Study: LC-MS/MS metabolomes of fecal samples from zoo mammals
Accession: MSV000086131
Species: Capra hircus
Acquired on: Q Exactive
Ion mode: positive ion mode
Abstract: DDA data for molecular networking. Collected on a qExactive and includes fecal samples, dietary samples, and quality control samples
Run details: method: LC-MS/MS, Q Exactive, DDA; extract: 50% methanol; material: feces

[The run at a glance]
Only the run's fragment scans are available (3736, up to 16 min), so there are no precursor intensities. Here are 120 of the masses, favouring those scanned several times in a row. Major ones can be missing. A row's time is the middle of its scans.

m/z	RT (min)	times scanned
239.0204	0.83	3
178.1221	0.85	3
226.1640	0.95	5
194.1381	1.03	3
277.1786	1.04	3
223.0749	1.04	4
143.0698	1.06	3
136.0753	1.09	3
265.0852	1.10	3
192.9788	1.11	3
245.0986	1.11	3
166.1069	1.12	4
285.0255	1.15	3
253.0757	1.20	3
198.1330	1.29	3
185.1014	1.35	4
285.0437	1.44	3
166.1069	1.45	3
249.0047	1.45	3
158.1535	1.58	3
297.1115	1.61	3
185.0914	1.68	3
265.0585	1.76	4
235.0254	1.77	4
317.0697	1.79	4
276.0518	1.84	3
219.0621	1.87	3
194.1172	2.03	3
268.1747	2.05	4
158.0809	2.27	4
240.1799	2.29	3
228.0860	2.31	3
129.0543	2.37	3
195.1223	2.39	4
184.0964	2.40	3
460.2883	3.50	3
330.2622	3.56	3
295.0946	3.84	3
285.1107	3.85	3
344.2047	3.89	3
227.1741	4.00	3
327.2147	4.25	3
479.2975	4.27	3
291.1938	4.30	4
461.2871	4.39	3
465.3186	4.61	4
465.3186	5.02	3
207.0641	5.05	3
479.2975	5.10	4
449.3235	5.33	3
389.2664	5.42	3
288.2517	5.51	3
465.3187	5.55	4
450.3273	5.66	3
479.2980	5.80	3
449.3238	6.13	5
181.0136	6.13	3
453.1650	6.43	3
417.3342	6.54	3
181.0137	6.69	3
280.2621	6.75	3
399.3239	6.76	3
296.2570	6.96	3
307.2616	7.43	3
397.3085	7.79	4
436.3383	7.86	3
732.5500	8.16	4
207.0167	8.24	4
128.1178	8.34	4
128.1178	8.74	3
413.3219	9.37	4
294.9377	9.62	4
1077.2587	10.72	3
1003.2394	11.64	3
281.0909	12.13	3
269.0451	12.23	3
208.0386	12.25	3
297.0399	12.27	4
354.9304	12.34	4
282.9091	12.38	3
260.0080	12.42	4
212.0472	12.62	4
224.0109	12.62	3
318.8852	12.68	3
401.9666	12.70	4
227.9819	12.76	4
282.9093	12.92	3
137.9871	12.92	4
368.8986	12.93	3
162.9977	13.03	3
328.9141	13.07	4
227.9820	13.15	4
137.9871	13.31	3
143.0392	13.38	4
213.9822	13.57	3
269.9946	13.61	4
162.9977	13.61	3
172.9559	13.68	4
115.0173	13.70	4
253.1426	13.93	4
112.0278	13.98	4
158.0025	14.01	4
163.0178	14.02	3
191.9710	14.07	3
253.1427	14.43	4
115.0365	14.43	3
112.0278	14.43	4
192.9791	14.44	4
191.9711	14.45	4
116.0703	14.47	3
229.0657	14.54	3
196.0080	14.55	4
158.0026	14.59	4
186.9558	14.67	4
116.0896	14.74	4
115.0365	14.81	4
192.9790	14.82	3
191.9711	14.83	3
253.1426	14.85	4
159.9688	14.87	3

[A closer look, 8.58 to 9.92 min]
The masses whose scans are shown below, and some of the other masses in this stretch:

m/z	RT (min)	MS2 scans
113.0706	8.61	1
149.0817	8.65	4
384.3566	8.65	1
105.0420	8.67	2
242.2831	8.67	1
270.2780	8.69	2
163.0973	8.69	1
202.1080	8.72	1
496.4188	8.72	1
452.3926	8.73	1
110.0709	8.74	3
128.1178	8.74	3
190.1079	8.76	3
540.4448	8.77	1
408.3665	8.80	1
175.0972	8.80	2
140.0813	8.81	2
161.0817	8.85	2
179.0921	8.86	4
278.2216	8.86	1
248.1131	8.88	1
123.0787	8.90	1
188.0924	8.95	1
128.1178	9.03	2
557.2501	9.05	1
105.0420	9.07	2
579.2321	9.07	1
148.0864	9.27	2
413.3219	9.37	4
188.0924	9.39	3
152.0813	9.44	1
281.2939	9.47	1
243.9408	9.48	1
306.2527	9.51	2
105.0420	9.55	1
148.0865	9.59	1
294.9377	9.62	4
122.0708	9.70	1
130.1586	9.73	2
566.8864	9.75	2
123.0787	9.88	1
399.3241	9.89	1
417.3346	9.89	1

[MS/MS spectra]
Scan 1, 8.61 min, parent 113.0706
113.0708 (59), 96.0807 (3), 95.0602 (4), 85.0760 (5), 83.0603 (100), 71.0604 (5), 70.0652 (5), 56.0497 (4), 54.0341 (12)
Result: Ion formula C5H9N2O+; adduct and structure open. (p = 1.00).
Peaks:
113.0708: C5H9N2O+ precursor
85.0760: C4H9N2+ (CO lost)
83.0603: C4H7N2+ (CH2O lost)
71.0604: C3H7N2+ (C2H2O lost)
70.0652: C4H8N+ (HNCO lost)
54.0341: C3H4N+ (C2H5NO lost)

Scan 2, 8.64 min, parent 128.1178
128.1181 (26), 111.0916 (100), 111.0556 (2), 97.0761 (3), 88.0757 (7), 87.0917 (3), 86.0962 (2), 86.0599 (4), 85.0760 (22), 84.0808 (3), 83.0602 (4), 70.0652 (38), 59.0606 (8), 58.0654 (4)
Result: Ion formula C6H14N3+; adduct and structure open. (p = 1.00).
Peaks:
128.1181: C6H14N3+ precursor
111.0916: C6H11N2+ (NH3 lost)
85.0760: C4H9N2+ (C2H5N lost)
70.0652: C4H8N+ (C2H6N2 lost)
59.0606: C2H7N2+ (C4H7N lost)
Possible structures for C6H13N3 [M+H]+ (probability):
2-(2-methyl-4,5-dihydroimidazol-1-yl)ethanamine, CC1=NCCN1CCN, p=10%
other, p=90%

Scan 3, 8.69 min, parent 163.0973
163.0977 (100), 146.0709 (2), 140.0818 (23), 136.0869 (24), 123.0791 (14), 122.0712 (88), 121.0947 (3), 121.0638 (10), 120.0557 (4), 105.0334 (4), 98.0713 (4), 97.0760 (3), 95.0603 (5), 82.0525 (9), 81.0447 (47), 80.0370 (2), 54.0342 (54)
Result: Ion formula C8H11N4+; adduct and structure open. (p = 1.00).
Peaks:
163.0977: C8H11N4+ precursor
136.0869: C7H10N3+ (HCN lost)
123.0791: C6H9N3+•
122.0712: C6H8N3+ (C2H3N lost)
121.0638: C6H7N3+•
120.0557: C6H6N3+ (C2H5N lost)
98.0713: C4H8N3+ (C4H3N lost)
95.0603: C5H7N2+ (C3H4N2 lost)
81.0447: C4H5N2+ (C4H6N2 lost)
54.0342: C3H4N+

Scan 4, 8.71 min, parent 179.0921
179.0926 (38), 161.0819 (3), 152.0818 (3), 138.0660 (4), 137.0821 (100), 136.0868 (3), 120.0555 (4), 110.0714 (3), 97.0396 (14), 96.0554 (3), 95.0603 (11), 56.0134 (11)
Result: Ion formula probably C8H11N4O+. (p = 0.80).
Peaks:
179.0926: C8H11N4O+ precursor
138.0660: C6H8N3O+ (C2H3N lost)
137.0821: C6H9N4+ (C2H2O lost)
97.0396: C4H5N2O+ (C4H6N2 lost)
95.0603: C5H7N2+ (C3H4N2O lost)
56.0134: C2H2NO+

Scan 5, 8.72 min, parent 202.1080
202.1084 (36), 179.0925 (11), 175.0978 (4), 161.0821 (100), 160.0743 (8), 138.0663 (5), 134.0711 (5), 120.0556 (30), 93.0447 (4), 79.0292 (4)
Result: Ion formula C10H12N5+; adduct and structure open. (p = 0.99).
Peaks:
202.1084: C10H12N5+ precursor
161.0821: C8H9N4+ (C2H3N lost)
134.0711: C7H8N3+ (C3H4N2 lost)
120.0556: C6H6N3+ (C4H6N2 lost)
79.0292: C4H3N2+

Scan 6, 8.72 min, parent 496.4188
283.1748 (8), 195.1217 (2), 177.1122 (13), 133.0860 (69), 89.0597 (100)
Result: Likely formula C26H54O7 ([M+NH4]+, ion C26H58NO7+). (p = 0.91). Class: Organooxygen compounds.
Peaks:
283.1748: C12H27O7+

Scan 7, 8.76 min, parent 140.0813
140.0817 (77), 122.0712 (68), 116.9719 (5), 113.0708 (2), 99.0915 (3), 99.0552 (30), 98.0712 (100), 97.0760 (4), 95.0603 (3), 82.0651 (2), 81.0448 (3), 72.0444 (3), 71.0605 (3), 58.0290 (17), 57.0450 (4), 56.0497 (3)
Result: Ion formula C6H10N3O+; adduct and structure open. (p = 1.00).
Peaks:
140.0817: C6H10N3O+ precursor
122.0712: C6H8N3+ (H2O lost)
99.0552: C4H7N2O+ (C2H3N lost)
98.0712: C4H8N3+ (C2H2O lost)
58.0290: C2H4NO+ (C4H6N2 lost)
57.0450: C2H5N2+ (C4H5NO lost)

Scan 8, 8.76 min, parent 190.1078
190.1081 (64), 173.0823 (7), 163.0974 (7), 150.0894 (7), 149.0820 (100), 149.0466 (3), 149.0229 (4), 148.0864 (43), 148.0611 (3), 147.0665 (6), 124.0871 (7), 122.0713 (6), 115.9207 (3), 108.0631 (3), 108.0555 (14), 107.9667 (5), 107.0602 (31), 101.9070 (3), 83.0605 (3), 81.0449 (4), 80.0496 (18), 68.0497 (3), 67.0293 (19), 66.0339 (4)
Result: Ion formula C9H12N5+; adduct and structure open. (p = 1.00).
Peaks:
190.1081: C9H12N5+ precursor
173.0823: C9H9N4+ (NH3 lost)
163.0974: C8H11N4+ (HCN lost)
149.0820: C7H9N4+ (C2H3N lost)
148.0864: C8H10N3+ (CH2N2 lost)
147.0665: C7H7N4+ (C2H5N lost)
124.0871: C6H10N3+ (C3H2N2 lost)
122.0713: C6H8N3+ (C3H4N2 lost)
108.0555: C5H6N3+ (C4H6N2 lost)
107.0602: C6H7N2+ (C3H5N3 lost)
80.0496: C5H6N+
67.0293: C3H3N2+

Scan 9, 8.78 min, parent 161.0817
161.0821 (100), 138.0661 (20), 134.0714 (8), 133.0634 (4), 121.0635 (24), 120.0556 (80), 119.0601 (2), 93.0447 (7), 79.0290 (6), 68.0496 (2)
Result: Ion formula C8H9N4+; adduct and structure open. (p = 1.00).
Peaks:
161.0821: C8H9N4+ precursor
134.0714: C7H8N3+ (HCN lost)
121.0635: C6H7N3+•
120.0556: C6H6N3+ (C2H3N lost)
93.0447: C5H5N2+ (C3H4N2 lost)
79.0290: C4H3N2+ (C4H6N2 lost)

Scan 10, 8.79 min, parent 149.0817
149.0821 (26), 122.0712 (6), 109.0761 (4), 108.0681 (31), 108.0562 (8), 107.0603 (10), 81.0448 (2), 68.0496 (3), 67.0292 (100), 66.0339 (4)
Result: Ion formula C7H9N4+; adduct and structure open. (p = 1.00).
Peaks:
149.0821: C7H9N4+ precursor
122.0712: C6H8N3+ (HCN lost)
109.0761: C6H9N2+ (CN2 lost)
108.0681: C6H8N2+•
108.0562: C5H6N3+ (C2H3N lost)
107.0603: C6H7N2+ (CH2N2 lost)
67.0292: C3H3N2+ (C4H6N2 lost)

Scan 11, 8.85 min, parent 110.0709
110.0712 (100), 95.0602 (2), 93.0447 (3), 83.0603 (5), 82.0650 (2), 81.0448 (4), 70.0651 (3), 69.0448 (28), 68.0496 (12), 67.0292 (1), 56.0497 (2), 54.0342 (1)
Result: Ion formula C5H8N3+; adduct and structure open. (p = 1.00).
Peaks:
110.0712: C5H8N3+ precursor
93.0447: C5H5N2+ (NH3 lost)
83.0603: C4H7N2+ (HCN lost)
81.0448: C4H5N2+ (CH3N lost)
70.0651: C4H8N+ (CN2 lost)
69.0448: C3H5N2+ (C2H3N lost)
68.0496: C4H6N+ (CH2N2 lost)
56.0497: C3H6N+ (C2H2N2 lost)
54.0342: C3H4N+ (C2H4N2 lost)

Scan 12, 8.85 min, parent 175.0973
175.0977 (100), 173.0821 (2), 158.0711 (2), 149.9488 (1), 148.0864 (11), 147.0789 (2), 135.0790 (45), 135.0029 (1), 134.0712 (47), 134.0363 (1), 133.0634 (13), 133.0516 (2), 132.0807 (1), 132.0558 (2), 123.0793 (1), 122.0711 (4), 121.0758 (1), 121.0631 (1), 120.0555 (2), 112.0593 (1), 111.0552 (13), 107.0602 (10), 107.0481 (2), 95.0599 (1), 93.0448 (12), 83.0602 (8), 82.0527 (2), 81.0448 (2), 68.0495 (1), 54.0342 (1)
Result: Ion formula C9H11N4+; adduct and structure open. (p = 0.97).
Peaks:
175.0977: C9H11N4+ precursor
148.0864: C8H10N3+ (HCN lost)
135.0790: C7H9N3+•
134.0712: C7H8N3+ (C2H3N lost)
133.0634: C7H7N3+•
133.0516: C6H5N4+ (C3H6 lost)
132.0558: C7H6N3+ (C2H5N lost)
122.0711: C6H8N3+ (C3H3N lost)
120.0555: C6H6N3+ (C3H5N lost)
107.0602: C6H7N2+ (C3H4N2 lost)
93.0448: C5H5N2+ (C4H6N2 lost)
83.0602: C4H7N2+ (C5H4N2 lost)

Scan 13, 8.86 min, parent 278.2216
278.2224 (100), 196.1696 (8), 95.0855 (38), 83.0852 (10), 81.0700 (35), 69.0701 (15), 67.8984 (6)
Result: Ion formula probably C16H28N3O+. (p = 0.79).
Peaks:
278.2224: C16H28N3O+ precursor
196.1696: C12H22NO+ (C4H6N2 lost)
95.0855: C7H11+
83.0852: C6H11+
81.0700: C6H9+
69.0701: C5H9+

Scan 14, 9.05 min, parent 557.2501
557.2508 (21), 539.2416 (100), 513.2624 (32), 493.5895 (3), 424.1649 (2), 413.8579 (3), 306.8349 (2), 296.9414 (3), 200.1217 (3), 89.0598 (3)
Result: Level 4: C34H36O7 | [M+H]+.
Peaks:
557.2508: C34H37O7+ precursor
539.2416: C34H35O6+ (H2O lost)
513.2624: C33H37O5+ (CO2 lost)

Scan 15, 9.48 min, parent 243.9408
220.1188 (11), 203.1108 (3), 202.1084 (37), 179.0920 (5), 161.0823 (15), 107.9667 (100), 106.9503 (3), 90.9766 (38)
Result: Probably not a sample metabolite as such: salt cluster ion, C2H2NO7Na4+. (p = 0.96)

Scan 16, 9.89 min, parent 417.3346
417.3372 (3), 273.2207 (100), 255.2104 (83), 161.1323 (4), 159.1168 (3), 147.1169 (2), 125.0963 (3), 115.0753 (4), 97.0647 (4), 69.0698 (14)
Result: [M+H]+ of Tigogenin (C27H44O3); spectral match. CC1CCC2(OC1)OC1CC3C4CCC5CC(O)CCC5(C)C4CCC3(C)C1C2C.
Peaks:
417.3372: C27H45O3+ precursor
273.2207: C19H29O+
255.2104: C19H27+
161.1323: C12H17+
159.1168: C12H15+
147.1169: C11H15+
125.0963: C8H13O+
115.0753: C6H11O2+
97.0647: C6H9O+
69.0698: C5H9+

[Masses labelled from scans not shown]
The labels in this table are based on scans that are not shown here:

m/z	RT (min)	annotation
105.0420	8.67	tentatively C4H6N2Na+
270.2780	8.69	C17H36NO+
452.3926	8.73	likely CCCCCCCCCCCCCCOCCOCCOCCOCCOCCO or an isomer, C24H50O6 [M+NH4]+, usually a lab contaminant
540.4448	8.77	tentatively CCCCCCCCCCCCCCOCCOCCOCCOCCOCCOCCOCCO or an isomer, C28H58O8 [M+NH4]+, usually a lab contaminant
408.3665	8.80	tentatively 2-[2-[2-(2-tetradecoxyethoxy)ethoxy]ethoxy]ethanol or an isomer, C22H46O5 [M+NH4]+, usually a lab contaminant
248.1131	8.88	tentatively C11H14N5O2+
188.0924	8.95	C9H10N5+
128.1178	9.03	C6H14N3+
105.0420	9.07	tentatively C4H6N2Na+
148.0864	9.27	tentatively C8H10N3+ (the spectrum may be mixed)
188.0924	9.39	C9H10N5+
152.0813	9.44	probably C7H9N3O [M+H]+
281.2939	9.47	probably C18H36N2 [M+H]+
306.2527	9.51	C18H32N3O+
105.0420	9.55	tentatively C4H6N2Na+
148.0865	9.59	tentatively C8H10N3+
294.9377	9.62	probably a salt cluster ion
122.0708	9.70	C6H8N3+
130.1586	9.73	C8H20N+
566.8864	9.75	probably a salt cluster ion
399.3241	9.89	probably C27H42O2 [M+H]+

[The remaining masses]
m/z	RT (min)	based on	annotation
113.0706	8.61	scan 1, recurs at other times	C5H9N2O+ (perhaps background, or a peak's tail)
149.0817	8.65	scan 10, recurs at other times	C7H9N4+ (perhaps background, or a peak's tail)
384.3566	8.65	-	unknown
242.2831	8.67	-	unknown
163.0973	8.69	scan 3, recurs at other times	C8H11N4+ (perhaps background, or a peak's tail)
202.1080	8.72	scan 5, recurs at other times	C10H12N5+ (perhaps background, or a peak's tail)
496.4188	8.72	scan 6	probably C26H54O7 [M+NH4]+
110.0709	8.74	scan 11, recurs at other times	C5H8N3+ (perhaps background, or a peak's tail)
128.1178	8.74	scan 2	C6H14N3+
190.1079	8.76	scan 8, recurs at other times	C9H12N5+ (perhaps background, or a peak's tail)
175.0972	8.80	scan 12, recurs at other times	C9H11N4+ (perhaps background, or a peak's tail)
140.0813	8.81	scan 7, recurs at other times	C6H10N3O+ (perhaps background, or a peak's tail)
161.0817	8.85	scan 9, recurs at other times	C8H9N4+ (perhaps background, or a peak's tail)
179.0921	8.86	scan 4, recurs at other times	tentatively C8H11N4O+ (perhaps background, or a peak's tail)
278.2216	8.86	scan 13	tentatively C16H28N3O+
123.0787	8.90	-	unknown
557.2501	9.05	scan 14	probably C34H36O7 [M+H]+
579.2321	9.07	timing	probably [M+Na]+ of the molecule that gives 557.2501 (C34H36O7)
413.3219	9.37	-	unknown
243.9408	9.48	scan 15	probably a salt cluster ion
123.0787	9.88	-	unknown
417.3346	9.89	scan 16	putatively Tigogenin, C27H44O3 [M+H]+

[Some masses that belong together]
- At 9.05 min, 2 masses probably come from one molecule, C34H36O7: 557.2501 [M+H]+ and 579.2321 [M+Na]+.